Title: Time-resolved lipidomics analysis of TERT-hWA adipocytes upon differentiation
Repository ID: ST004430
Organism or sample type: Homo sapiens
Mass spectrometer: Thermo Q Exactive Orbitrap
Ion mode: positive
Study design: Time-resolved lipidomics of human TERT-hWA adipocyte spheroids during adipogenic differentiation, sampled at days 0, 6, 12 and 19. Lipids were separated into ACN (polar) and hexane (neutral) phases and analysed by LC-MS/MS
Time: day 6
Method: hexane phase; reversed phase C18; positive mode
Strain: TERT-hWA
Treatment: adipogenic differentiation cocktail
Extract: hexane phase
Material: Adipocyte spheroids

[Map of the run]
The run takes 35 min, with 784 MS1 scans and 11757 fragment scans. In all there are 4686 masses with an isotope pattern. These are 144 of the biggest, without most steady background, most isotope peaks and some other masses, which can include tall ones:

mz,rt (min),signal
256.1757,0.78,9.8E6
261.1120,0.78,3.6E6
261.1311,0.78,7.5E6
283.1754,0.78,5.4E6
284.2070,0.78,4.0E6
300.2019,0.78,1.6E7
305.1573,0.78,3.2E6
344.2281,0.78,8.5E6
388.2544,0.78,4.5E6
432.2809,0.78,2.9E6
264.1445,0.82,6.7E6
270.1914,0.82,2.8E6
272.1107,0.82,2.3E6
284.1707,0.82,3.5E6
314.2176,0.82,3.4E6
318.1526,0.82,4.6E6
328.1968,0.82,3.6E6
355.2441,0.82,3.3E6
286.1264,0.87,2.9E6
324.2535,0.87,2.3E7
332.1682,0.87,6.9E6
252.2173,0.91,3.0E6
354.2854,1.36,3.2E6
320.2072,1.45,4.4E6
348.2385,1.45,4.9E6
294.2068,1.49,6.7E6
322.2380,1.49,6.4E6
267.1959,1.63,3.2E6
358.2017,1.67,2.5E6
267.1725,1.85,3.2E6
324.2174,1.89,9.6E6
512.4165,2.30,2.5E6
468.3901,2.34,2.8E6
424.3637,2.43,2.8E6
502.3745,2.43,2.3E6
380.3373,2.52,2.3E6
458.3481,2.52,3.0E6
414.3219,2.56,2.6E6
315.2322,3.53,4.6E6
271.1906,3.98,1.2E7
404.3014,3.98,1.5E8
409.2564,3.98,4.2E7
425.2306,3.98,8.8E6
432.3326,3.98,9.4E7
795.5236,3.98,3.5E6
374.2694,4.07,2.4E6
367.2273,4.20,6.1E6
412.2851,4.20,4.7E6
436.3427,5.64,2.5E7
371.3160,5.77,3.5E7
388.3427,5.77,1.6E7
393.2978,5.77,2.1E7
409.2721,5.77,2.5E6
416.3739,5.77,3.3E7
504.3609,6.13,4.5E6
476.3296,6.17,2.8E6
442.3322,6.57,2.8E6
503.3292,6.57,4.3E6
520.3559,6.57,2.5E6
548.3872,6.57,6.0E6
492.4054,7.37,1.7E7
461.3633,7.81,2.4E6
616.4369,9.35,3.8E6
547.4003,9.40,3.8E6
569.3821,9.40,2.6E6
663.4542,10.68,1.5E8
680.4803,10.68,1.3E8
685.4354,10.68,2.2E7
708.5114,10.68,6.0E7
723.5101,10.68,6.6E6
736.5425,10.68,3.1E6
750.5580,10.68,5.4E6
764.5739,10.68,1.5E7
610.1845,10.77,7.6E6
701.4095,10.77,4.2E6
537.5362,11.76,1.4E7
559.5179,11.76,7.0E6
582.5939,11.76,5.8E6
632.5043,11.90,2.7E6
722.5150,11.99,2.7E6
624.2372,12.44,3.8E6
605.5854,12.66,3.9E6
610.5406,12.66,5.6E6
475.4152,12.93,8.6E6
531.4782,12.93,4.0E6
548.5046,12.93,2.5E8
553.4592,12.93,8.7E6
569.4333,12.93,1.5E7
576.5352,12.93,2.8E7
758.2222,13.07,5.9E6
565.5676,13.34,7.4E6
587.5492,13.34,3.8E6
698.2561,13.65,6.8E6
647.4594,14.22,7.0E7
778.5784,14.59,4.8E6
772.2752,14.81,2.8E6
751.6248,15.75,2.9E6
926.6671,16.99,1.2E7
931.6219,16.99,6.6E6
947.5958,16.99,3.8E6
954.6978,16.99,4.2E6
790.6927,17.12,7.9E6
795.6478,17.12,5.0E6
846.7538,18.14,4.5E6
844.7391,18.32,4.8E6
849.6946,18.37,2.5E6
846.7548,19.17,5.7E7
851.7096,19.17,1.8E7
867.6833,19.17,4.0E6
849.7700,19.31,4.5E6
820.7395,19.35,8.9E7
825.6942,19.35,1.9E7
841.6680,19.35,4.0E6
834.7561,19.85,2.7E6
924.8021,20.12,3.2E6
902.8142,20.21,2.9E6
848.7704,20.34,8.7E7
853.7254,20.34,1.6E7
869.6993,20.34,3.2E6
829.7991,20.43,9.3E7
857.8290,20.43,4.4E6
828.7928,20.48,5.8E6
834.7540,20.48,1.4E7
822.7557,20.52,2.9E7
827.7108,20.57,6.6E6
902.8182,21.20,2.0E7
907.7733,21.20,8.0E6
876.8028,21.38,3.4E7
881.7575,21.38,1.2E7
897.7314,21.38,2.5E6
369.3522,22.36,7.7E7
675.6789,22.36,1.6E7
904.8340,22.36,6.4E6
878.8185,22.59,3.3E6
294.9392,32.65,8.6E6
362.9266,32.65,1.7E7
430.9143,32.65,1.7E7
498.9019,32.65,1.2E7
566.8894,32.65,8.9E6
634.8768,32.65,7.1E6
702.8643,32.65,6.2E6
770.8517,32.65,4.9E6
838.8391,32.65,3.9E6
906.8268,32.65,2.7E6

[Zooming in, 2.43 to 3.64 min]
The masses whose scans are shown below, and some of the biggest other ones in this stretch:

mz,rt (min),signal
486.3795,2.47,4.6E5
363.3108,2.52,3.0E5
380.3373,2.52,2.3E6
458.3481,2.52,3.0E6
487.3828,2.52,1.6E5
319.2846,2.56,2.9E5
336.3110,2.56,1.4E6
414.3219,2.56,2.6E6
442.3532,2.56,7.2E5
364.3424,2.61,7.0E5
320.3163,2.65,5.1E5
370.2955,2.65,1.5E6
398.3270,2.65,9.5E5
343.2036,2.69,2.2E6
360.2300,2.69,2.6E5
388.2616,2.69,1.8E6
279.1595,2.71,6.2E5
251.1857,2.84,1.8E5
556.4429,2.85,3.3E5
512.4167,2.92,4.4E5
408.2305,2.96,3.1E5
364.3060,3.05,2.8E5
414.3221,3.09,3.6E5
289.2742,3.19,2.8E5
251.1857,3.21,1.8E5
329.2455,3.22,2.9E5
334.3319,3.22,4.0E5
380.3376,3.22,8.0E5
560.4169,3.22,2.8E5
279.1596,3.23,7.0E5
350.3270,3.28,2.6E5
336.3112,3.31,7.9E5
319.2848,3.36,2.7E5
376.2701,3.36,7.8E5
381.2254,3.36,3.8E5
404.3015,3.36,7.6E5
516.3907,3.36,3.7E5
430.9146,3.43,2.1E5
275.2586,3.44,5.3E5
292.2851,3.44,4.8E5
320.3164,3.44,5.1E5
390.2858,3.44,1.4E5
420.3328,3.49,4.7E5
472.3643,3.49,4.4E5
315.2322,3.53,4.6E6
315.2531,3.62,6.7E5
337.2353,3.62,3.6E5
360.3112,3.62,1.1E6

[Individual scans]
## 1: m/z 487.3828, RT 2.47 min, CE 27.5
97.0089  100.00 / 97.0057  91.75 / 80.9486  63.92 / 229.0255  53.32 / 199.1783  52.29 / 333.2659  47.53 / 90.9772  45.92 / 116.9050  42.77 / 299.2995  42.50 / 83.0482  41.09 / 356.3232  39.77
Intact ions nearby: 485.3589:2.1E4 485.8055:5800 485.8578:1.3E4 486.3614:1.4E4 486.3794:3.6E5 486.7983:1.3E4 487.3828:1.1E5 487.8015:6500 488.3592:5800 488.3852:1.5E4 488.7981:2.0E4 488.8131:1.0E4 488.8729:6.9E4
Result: Best ion formula, uncertain: C27H52NO6+. The selected precursor is its M+1 isotope peak.

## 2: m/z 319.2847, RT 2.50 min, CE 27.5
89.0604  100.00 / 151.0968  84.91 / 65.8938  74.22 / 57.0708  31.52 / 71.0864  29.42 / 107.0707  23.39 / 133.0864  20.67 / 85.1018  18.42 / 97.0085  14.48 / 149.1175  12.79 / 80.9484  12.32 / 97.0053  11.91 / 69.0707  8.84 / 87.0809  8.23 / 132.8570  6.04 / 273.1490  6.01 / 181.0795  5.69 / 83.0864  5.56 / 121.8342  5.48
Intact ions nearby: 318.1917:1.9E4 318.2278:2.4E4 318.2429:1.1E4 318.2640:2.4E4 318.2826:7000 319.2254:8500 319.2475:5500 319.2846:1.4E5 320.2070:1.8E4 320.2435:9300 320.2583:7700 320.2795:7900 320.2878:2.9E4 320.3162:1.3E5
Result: Likely formula C18H38O4 ([M+H]+, ion C18H39O4+). Class: Organooxygen compounds.
Peak assignments: 57.0708 C4H9+ | 69.0707 C5H9+ | 71.0864 C5H11+ | 83.0864 C6H11+ | 85.1018 C6H13+ | 87.0809 C5H11O+ | 107.0707 C4H11O3+ | 149.1175 C7H17O3+ | 151.0968 C6H15O4+

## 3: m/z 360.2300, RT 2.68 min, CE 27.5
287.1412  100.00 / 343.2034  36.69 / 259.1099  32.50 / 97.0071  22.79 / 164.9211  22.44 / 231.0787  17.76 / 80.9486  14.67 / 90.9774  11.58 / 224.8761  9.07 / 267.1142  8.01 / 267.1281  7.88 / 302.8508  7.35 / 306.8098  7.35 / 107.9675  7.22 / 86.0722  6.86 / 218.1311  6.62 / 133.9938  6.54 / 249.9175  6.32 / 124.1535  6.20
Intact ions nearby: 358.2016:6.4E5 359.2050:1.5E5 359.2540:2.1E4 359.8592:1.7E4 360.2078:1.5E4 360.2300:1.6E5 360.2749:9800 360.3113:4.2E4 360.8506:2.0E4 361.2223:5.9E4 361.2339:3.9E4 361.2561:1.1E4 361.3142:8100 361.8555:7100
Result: The ion is C18H35NO4P+. Another ion of the same compound would help confirm this.
Peak assignments: 231.0787 C10H16O4P+ | 259.1099 C12H20O4P+ | 287.1412 C14H24O4P+

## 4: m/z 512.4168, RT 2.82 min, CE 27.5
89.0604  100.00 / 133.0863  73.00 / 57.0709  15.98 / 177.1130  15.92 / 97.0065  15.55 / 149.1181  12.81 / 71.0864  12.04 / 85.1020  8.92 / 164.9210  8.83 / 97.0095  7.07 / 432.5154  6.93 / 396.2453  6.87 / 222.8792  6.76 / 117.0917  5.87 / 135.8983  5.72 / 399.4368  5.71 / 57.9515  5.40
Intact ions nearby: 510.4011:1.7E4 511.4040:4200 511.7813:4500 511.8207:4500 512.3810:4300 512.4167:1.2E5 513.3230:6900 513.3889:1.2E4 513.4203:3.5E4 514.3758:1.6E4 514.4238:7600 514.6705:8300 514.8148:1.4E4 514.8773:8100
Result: Likely formula C26H54O8 ([M+NH4]+, ion C26H58NO8+). Class: Organooxygen compounds.
Chance of each structure for C26H54O8 [M+NH4]+: Dodecylheptaglycol, CCCCCCCCCCCCOCCOCCOCCOCCOCCOCCOCCO: 0.32 | CCCCCCCCCCC(C)OCCOCCOCCOCCOCCOCCOCCO (in silico): 0.04 | other: 0.64
Peak assignments: 57.0709 C4H9+ | 71.0864 C5H11+ | 85.1020 C6H13+ | 89.0604 C4H9O2+ | 117.0917 C6H13O2+ | 133.0863 C6H13O3+ | 149.1181 C7H17O3+ | 177.1130 C8H17O4+

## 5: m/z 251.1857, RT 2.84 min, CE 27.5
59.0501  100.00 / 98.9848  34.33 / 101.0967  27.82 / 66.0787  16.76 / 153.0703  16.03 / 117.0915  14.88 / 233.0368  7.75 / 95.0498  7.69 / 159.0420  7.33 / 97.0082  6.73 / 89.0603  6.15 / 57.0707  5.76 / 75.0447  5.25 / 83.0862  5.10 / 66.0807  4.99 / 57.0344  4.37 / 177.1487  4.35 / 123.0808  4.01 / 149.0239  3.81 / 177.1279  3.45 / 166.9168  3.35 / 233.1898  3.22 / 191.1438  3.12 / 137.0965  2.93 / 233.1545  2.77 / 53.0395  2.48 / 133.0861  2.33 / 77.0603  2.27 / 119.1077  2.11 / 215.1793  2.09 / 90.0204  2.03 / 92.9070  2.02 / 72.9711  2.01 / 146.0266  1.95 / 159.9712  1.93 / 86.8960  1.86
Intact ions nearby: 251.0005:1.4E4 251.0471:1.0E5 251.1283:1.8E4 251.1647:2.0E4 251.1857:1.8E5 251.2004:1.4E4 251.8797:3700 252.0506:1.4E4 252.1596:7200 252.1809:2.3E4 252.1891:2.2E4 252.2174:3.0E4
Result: Likely formula C12H26O5 ([M+H]+, ion C12H27O5+). Class: Organooxygen compounds.
Chance of each structure for C12H26O5 [M+H]+: Tetrapropylene glycol, CC(O)COC(C)COC(C)COC(C)CO: 0.31 | 1-[2-[2-(2-hydroxypropoxy)propoxy]propoxy]propan-2-ol, CC(O)COCC(C)OCC(C)OCC(C)O: 0.06 | 3-[3-[3-(3-hydroxypropoxy)propoxy]propoxy]propan-1-ol, OCCCOCCCOCCCOCCCO: 0.05 | CC(O)COC(C)COCC(C)OCC(C)O: 0.03 | other: 0.55
Peak assignments: 57.0344 C3H5O+ | 57.0707 C4H9+ | 59.0501 C3H7O+ | 75.0447 C3H7O2+ | 83.0862 C6H11+ | 89.0603 C4H9O2+ | 95.0498 C6H7O+ | 101.0967 C6H13O+ | 117.0915 C6H13O2+ | 123.0808 C8H11O+ | 177.1487 C9H21O3+

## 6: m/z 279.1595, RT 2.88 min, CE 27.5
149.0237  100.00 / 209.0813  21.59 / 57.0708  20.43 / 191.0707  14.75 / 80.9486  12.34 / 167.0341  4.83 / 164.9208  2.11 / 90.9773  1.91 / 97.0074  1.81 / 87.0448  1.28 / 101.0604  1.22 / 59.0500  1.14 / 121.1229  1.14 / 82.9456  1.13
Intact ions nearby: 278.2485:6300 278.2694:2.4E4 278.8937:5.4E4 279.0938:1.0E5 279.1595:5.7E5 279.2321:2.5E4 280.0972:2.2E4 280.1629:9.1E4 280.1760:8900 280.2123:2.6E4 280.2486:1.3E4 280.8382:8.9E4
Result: Likely formula C16H22O4 ([M+H]+, ion C16H23O4+). Class: Benzene and substituted derivatives.
Chance of each structure for C16H22O4 [M+H]+: 2-O-pentan-2-yl 1-O-propyl benzene-1,2-dicarboxylate, CCCOC(=O)c1ccccc1C(=O)OC(C)CCC: 0.06 | Dibutyl phthalate, CCCCOC(=O)c1ccccc1C(=O)OCCCC: 0.04 | Diisobutyl phthalate, CC(C)COC(=O)c1ccccc1C(=O)OCC(C)C: 0.03 | other: 0.87
Peak assignments: 57.0708 C4H9+ | 149.0237 C8H5O3+ | 167.0341 C8H7O4+ | 191.0707 C11H11O3+ | 209.0813 C11H13O4+

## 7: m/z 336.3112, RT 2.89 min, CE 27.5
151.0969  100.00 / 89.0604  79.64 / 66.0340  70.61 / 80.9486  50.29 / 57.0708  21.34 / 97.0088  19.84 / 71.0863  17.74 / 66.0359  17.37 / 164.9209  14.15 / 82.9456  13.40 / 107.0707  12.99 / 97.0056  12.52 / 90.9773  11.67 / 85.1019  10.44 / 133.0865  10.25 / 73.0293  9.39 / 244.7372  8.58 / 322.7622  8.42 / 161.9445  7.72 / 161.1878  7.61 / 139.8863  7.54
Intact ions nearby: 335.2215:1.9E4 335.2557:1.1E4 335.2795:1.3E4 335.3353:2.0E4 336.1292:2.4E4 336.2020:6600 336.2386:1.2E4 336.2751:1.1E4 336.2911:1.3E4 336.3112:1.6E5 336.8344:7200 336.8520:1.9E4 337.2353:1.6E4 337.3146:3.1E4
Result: This mass peaks at the same time as that of scan 2, and together they fit one molecule, C18H38O4, as [M+H]+ there and [M+NH4]+ here. That would make the ion C18H42NO4+.
Peak assignments: 57.0708 C4H9+ | 71.0863 C5H11+ | 73.0293 C3H5O2+ | 85.1019 C6H13+ | 107.0707 C4H11O3+ | 151.0969 C6H15O4+

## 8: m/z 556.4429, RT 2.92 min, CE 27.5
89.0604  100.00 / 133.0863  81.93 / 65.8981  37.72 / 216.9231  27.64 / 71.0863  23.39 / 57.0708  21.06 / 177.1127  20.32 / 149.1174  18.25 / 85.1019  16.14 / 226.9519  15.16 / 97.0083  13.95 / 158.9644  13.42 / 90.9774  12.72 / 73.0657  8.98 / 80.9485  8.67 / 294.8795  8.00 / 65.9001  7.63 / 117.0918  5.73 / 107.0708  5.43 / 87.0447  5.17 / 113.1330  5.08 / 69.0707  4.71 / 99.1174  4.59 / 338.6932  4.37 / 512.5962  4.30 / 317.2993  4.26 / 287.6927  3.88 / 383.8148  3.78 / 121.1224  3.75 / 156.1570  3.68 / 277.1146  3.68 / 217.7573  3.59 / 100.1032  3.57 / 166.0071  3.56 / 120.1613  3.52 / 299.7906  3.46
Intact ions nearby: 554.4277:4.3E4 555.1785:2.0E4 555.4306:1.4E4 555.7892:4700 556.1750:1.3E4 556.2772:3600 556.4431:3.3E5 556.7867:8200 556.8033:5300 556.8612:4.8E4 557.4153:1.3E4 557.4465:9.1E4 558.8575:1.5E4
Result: Likely formula C28H58O9 ([M+NH4]+, ion C28H62NO9+). Class: Organooxygen compounds.
Chance of each structure for C28H58O9 [M+NH4]+: Octaethylene glycol monododecyl ether, CCCCCCCCCCCCOCCOCCOCCOCCOCCOCCOCCOCCO: 0.46 | CCCCCCOCCOCCOCCOCCOCCOCCOCCOCCOCCCCCC: 0.04 | other: 0.50
Peak assignments: 57.0708 C4H9+ | 69.0707 C5H9+ | 71.0863 C5H11+ | 73.0657 C4H9O+ | 85.1019 C6H13+ | 87.0447 C4H7O2+ | 89.0604 C4H9O2+ | 99.1174 C7H15+ | 107.0708 C4H11O3+ | 113.1330 C8H17+ | 117.0918 C6H13O2+ | 133.0863 C6H13O3+ | 149.1174 C7H17O3+ | 177.1127 C8H17O4+

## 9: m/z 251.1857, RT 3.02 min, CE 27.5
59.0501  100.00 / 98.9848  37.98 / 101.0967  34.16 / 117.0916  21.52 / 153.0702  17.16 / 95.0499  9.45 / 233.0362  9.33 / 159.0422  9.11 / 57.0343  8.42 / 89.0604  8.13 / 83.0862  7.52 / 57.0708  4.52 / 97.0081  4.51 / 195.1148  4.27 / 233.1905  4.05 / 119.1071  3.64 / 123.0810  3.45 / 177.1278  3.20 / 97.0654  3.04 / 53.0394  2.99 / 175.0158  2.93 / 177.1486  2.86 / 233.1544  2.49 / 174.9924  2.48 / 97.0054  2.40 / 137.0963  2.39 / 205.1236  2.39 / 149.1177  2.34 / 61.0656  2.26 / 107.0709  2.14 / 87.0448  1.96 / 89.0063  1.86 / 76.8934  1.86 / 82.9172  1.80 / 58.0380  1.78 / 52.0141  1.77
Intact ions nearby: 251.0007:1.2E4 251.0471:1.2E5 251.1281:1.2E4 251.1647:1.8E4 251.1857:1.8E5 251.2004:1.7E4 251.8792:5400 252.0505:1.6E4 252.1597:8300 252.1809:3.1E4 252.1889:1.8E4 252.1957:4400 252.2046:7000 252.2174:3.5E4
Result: Likely formula C12H26O5 ([M+H]+, ion C12H27O5+). Class: Organooxygen compounds.
Chance of each structure for C12H26O5 [M+H]+: Tetrapropylene glycol, CC(O)COC(C)COC(C)COC(C)CO: 0.31 | 1-[2-[2-(2-hydroxypropoxy)propoxy]propoxy]propan-2-ol, CC(O)COCC(C)OCC(C)OCC(C)O: 0.06 | 3-[3-[3-(3-hydroxypropoxy)propoxy]propoxy]propan-1-ol, OCCCOCCCOCCCOCCCO: 0.05 | CC(O)COC(C)COCC(C)OCC(C)O: 0.03 | other: 0.55
Peak assignments: 57.0343 C3H5O+ | 57.0708 C4H9+ | 59.0501 C3H7O+ | 83.0862 C6H11+ | 89.0604 C4H9O2+ | 95.0499 C6H7O+ | 101.0967 C6H13O+ | 117.0916 C6H13O2+

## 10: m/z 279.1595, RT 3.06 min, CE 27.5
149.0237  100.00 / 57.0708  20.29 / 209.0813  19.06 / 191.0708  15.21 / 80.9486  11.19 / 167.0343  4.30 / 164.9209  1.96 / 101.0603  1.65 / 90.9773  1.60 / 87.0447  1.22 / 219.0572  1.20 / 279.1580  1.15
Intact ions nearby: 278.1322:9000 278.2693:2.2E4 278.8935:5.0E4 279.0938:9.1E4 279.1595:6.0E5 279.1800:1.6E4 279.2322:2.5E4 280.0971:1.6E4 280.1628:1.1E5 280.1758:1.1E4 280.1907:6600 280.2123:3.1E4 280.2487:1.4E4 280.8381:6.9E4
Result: Likely formula C16H22O4 ([M+H]+, ion C16H23O4+). Class: Benzene and substituted derivatives.
Chance of each structure for C16H22O4 [M+H]+: 2-O-pentan-2-yl 1-O-propyl benzene-1,2-dicarboxylate, CCCOC(=O)c1ccccc1C(=O)OC(C)CCC: 0.06 | Dibutyl phthalate, CCCCOC(=O)c1ccccc1C(=O)OCCCC: 0.04 | Diisobutyl phthalate, CC(C)COC(=O)c1ccccc1C(=O)OCC(C)C: 0.03 | other: 0.87
Peak assignments: 57.0708 C4H9+ | 149.0237 C8H5O3+ | 167.0343 C8H7O4+ | 191.0708 C11H11O3+ | 209.0813 C11H13O4+ | 279.1580 C16H23O4+ precursor

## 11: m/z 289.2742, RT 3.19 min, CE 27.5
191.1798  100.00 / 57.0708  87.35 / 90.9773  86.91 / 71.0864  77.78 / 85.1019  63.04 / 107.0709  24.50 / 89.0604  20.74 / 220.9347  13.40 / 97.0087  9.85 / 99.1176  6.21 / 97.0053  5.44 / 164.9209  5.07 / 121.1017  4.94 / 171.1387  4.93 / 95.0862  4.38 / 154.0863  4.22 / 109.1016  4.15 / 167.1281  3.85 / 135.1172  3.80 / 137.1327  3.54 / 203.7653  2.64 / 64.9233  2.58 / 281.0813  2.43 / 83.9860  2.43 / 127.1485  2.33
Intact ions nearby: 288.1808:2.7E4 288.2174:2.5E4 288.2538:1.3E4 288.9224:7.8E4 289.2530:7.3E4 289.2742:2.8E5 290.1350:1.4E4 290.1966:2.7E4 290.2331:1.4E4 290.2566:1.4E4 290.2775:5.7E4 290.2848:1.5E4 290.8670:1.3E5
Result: Likely formula C17H36O3 ([M+H]+, ion C17H37O3+). Class: Organooxygen compounds.
Peak assignments: 57.0708 C4H9+ | 71.0864 C5H11+ | 85.1019 C6H13+ | 95.0862 C7H11+ | 99.1176 C7H15+ | 107.0709 C4H11O3+ | 109.1016 C8H13+ | 121.1017 C9H13+ | 191.1798 C14H23+

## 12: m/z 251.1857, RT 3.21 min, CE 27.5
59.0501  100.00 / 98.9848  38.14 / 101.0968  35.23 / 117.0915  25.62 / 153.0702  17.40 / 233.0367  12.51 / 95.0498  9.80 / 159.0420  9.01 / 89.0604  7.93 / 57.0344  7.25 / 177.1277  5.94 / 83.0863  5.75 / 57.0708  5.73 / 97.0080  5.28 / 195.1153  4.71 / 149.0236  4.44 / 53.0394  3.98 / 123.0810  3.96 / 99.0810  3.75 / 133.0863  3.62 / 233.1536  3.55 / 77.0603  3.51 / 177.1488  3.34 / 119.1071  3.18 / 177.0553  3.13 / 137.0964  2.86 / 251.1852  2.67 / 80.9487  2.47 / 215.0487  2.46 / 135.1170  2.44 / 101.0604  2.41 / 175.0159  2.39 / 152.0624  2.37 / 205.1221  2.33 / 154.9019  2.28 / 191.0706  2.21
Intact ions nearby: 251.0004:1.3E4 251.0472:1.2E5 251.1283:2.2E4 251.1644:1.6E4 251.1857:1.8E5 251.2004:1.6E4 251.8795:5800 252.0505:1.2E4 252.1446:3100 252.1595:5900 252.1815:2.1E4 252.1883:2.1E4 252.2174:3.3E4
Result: Likely formula C12H26O5 ([M+H]+, ion C12H27O5+). Class: Organooxygen compounds.
Chance of each structure for C12H26O5 [M+H]+: Tetrapropylene glycol, CC(O)COC(C)COC(C)COC(C)CO: 0.31 | 1-[2-[2-(2-hydroxypropoxy)propoxy]propoxy]propan-2-ol, CC(O)COCC(C)OCC(C)OCC(C)O: 0.06 | 3-[3-[3-(3-hydroxypropoxy)propoxy]propoxy]propan-1-ol, OCCCOCCCOCCCOCCCO: 0.05 | CC(O)COC(C)COCC(C)OCC(C)O: 0.03 | other: 0.55
Peak assignments: 57.0344 C3H5O+ | 57.0708 C4H9+ | 59.0501 C3H7O+ | 83.0863 C6H11+ | 89.0604 C4H9O2+ | 95.0498 C6H7O+ | 101.0968 C6H13O+ | 117.0915 C6H13O2+ | 251.1852 C12H27O5+ precursor

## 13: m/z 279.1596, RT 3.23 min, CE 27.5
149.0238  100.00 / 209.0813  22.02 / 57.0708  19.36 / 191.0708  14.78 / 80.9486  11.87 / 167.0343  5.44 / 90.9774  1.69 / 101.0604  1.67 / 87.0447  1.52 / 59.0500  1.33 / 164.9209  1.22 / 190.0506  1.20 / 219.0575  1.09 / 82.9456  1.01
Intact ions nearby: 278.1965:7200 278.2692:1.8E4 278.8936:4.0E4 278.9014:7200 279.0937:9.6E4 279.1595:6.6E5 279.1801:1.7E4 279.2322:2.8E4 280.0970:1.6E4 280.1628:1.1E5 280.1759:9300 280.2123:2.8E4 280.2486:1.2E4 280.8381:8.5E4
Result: Likely formula C16H22O4 ([M+H]+, ion C16H23O4+). Class: Benzene and substituted derivatives.
Chance of each structure for C16H22O4 [M+H]+: 2-O-pentan-2-yl 1-O-propyl benzene-1,2-dicarboxylate, CCCOC(=O)c1ccccc1C(=O)OC(C)CCC: 0.06 | Dibutyl phthalate, CCCCOC(=O)c1ccccc1C(=O)OCCCC: 0.04 | Diisobutyl phthalate, CC(C)COC(=O)c1ccccc1C(=O)OCC(C)C: 0.03 | other: 0.87
Peak assignments: 57.0708 C4H9+ | 149.0238 C8H5O3+ | 167.0343 C8H7O4+ | 191.0708 C11H11O3+ | 209.0813 C11H13O4+

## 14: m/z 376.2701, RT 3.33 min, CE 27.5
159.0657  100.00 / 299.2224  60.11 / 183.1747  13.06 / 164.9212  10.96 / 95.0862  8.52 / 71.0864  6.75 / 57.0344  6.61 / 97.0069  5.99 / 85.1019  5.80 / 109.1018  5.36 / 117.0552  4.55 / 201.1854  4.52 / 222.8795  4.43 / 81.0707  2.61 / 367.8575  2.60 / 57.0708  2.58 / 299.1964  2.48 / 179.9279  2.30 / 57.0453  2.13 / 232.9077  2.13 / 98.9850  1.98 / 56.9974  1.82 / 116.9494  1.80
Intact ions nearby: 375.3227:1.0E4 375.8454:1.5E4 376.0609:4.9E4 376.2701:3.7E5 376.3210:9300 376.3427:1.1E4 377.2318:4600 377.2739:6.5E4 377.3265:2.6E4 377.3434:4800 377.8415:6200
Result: Likely formula C19H34O6 ([M+NH4]+, ion C19H38NO6+). Class: Glycerolipids.
Peak assignments: 57.0344 C3H5O+ | 71.0864 C5H11+ | 85.1019 C6H13+ | 95.0862 C7H11+ | 109.1018 C8H13+ | 117.0552 C5H9O3+ | 159.0657 C7H11O4+ | 183.1747 C12H23O+ | 201.1854 C12H25O2+ | 299.2224 C17H31O4+

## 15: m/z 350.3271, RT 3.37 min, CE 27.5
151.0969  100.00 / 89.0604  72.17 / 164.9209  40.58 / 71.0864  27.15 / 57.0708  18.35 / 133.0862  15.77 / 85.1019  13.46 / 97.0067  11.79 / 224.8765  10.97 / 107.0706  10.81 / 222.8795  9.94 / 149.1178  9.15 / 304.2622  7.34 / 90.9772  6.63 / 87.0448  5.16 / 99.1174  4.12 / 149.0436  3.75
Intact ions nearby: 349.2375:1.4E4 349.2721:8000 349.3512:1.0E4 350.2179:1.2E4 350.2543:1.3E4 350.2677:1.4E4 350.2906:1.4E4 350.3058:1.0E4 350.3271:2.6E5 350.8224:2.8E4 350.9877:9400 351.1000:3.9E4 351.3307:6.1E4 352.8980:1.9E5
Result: Likely formula C19H40O4 ([M+NH4]+, ion C19H44NO4+). Class: Organooxygen compounds.
Chance of each structure for C19H40O4 [M+NH4]+: 2-[2-(2-tridecoxyethoxy)ethoxy]ethanol, CCCCCCCCCCCCCOCCOCCOCCO: 0.49 | 2-[2-(2-tridecan-2-yloxyethoxy)ethoxy]ethanol, CCCCCCCCCCCC(C)OCCOCCOCCO: 0.05 | other: 0.46
Peak assignments: 57.0708 C4H9+ | 71.0864 C5H11+ | 85.1019 C6H13+ | 87.0448 C4H7O2+ | 99.1174 C7H15+ | 107.0706 C4H11O3+ | 149.1178 C7H17O3+ | 151.0969 C6H15O4+

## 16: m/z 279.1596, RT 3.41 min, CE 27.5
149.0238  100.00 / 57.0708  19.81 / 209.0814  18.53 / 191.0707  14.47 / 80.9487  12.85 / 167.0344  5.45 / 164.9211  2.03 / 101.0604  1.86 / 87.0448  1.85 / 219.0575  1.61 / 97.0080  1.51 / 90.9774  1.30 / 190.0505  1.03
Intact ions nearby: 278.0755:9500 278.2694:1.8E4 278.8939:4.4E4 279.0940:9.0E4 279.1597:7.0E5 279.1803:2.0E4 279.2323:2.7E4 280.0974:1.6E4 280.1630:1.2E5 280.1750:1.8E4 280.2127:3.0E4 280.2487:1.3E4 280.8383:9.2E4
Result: Likely formula C16H22O4 ([M+H]+, ion C16H23O4+). Class: Benzene and substituted derivatives.
Chance of each structure for C16H22O4 [M+H]+: 2-O-pentan-2-yl 1-O-propyl benzene-1,2-dicarboxylate, CCCOC(=O)c1ccccc1C(=O)OC(C)CCC: 0.06 | Dibutyl phthalate, CCCCOC(=O)c1ccccc1C(=O)OCCCC: 0.04 | Diisobutyl phthalate, CC(C)COC(=O)c1ccccc1C(=O)OCC(C)C: 0.03 | other: 0.87
Peak assignments: 57.0708 C4H9+ | 149.0238 C8H5O3+ | 167.0344 C8H7O4+ | 191.0707 C11H11O3+ | 209.0814 C11H13O4+

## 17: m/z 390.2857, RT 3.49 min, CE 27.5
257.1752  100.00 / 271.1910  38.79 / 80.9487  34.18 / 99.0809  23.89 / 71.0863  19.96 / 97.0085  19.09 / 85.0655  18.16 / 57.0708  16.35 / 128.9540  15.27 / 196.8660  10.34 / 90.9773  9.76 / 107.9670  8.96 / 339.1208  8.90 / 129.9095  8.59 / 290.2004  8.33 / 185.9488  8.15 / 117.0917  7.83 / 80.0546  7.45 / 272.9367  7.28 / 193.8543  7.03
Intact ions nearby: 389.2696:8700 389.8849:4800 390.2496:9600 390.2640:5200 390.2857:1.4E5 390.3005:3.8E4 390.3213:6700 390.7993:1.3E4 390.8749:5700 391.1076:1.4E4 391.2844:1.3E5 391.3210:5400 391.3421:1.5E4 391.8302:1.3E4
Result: Likely formula C20H36O6 ([M+NH4]+, ion C20H40NO6+). Class: Glycerolipids.
Chance of each structure for C20H36O6 [M+NH4]+: CCCCCC(=O)OCC(COC(=O)CCCC)OC(=O)CCCCC (in silico): 0.05 | CCCCCC(=O)OCC(COC(=O)CCCCC)OC(=O)CCCC (in silico): 0.05 | other: 0.90
Peak assignments: 57.0708 C4H9+ | 71.0863 C5H11+ | 85.0655 C5H9O+ | 99.0809 C6H11O+ | 117.0917 C6H13O2+ | 257.1752 C14H25O4+ | 271.1910 C15H27O4+

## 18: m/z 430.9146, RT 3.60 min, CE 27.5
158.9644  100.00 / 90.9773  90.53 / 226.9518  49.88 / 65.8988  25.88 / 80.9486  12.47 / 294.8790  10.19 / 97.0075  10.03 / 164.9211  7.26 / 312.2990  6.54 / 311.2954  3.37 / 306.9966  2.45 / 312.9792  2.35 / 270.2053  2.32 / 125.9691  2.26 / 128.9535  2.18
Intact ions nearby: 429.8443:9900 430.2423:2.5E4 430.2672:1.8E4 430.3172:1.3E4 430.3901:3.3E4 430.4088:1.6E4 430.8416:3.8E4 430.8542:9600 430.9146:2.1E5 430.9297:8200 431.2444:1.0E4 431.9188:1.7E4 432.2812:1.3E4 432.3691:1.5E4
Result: Likely salt cluster ion.

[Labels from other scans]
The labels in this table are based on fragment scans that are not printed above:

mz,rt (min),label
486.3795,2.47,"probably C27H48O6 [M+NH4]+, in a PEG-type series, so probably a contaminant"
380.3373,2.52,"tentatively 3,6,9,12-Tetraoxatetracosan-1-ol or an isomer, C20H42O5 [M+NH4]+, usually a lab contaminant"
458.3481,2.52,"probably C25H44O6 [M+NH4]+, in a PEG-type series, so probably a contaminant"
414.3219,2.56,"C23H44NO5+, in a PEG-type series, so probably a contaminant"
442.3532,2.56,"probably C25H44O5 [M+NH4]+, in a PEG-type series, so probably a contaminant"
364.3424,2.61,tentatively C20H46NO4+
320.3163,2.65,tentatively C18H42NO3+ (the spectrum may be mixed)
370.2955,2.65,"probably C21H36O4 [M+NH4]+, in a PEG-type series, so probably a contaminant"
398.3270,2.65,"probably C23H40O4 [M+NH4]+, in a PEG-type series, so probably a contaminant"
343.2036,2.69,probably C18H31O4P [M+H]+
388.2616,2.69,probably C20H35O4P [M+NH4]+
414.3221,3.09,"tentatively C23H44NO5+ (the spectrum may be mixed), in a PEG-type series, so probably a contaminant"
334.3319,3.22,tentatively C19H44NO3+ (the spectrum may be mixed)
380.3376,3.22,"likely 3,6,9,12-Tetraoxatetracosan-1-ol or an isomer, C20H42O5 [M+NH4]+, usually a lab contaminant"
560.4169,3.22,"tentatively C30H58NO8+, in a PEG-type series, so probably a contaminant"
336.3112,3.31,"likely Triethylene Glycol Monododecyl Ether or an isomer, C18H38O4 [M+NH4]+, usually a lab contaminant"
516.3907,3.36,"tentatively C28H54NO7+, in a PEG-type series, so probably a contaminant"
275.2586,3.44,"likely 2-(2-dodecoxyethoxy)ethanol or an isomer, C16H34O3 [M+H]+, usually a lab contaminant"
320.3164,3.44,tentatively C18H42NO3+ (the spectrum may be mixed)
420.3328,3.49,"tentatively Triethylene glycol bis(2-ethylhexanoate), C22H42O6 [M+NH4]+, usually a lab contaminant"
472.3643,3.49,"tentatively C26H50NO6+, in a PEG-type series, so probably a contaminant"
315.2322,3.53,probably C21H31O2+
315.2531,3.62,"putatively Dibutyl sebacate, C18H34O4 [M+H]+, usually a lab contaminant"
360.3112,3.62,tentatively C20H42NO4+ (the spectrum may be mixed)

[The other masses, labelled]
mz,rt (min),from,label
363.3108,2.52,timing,"probably [M+H]+ of the molecule that gives 380.3373 (tentatively 3,6,9,12-Tetraoxatetracosan-1-ol or an isomer), usually a lab contaminant"
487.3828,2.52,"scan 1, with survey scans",probably an isotope peak of 486.3795
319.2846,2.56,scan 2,probably C18H38O4 [M+H]+
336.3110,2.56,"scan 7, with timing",probably [M+NH4]+ of the molecule that gives 319.2846 (C18H38O4)
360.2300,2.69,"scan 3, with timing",probably [M+NH4]+ of the molecule that gives 343.2036 (C18H31O4P)
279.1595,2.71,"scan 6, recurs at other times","probably C16H22O4 [M+H]+ (perhaps background, or a peak's tail)"
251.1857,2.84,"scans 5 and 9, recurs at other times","probably C12H26O5 [M+H]+ (perhaps background, or a peak's tail)"
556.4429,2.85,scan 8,probably C28H58O9 [M+NH4]+
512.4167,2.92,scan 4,probably C26H54O8 [M+NH4]+
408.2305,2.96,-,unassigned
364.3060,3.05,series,"likely a PEG-type polymer or detergent, one of a series 44.026 Da apart in neutral mass"
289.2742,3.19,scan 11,probably C17H36O3 [M+H]+
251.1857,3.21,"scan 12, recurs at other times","probably C12H26O5 [M+H]+ (perhaps background, or a peak's tail)"
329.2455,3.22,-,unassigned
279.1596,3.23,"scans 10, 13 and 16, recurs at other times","probably C16H22O4 [M+H]+ (perhaps background, or a peak's tail)"
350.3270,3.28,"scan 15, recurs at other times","probably C19H40O4 [M+NH4]+ (perhaps background, or a peak's tail)"
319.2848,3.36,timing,"probably [M+H]+ of the molecule that gives 336.3112 (likely Triethylene Glycol Monododecyl Ether or an isomer), usually a lab contaminant"
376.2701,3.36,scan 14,probably C19H34O6 [M+NH4]+
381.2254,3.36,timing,probably [M+Na]+ of the molecule that gives 376.2701 (C19H34O6)
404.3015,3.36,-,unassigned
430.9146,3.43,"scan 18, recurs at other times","probably a salt cluster ion (perhaps background, or a peak's tail)"
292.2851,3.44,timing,"probably [M+NH4]+ of the molecule that gives 275.2586 (likely 2-(2-dodecoxyethoxy)ethanol or an isomer), usually a lab contaminant"
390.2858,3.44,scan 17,probably C20H36O6 [M+NH4]+
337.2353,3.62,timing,"probably [M+Na]+ of the molecule that gives 315.2531 (putatively Dibutyl sebacate), usually a lab contaminant"

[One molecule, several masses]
- At 2.52 min, 2 masses probably come from one molecule, tentatively 3,6,9,12-Tetraoxatetracosan-1-ol or an isomer (C20H42O5), usually a lab contaminant: 380.3373 [M+NH4]+ and 363.3108 [M+H]+.
- At 2.56 min, 2 masses probably come from one molecule, C18H38O4: 319.2846 [M+H]+ and 336.3110 [M+NH4]+.
- At 2.69 min, 2 masses probably come from one molecule, C18H31O4P: 343.2036 [M+H]+ and 360.2300 [M+NH4]+.
- At 3.31 min, 2 masses probably come from one molecule, likely Triethylene Glycol Monododecyl Ether or an isomer (C18H38O4), usually a lab contaminant: 336.3112 [M+NH4]+ and 319.2848 [M+H]+.
- At 3.36 min, 2 masses probably come from one molecule, C19H34O6: 376.2701 [M+NH4]+ and 381.2254 [M+Na]+.
- At 3.44 min, 2 masses probably come from one molecule, likely 2-(2-dodecoxyethoxy)ethanol or an isomer (C16H34O3), usually a lab contaminant: 275.2586 [M+H]+ and 292.2851 [M+NH4]+.
- At 3.62 min, 2 masses probably come from one molecule, putatively Dibutyl sebacate (C18H34O4), usually a lab contaminant: 315.2531 [M+H]+ and 337.2353 [M+Na]+.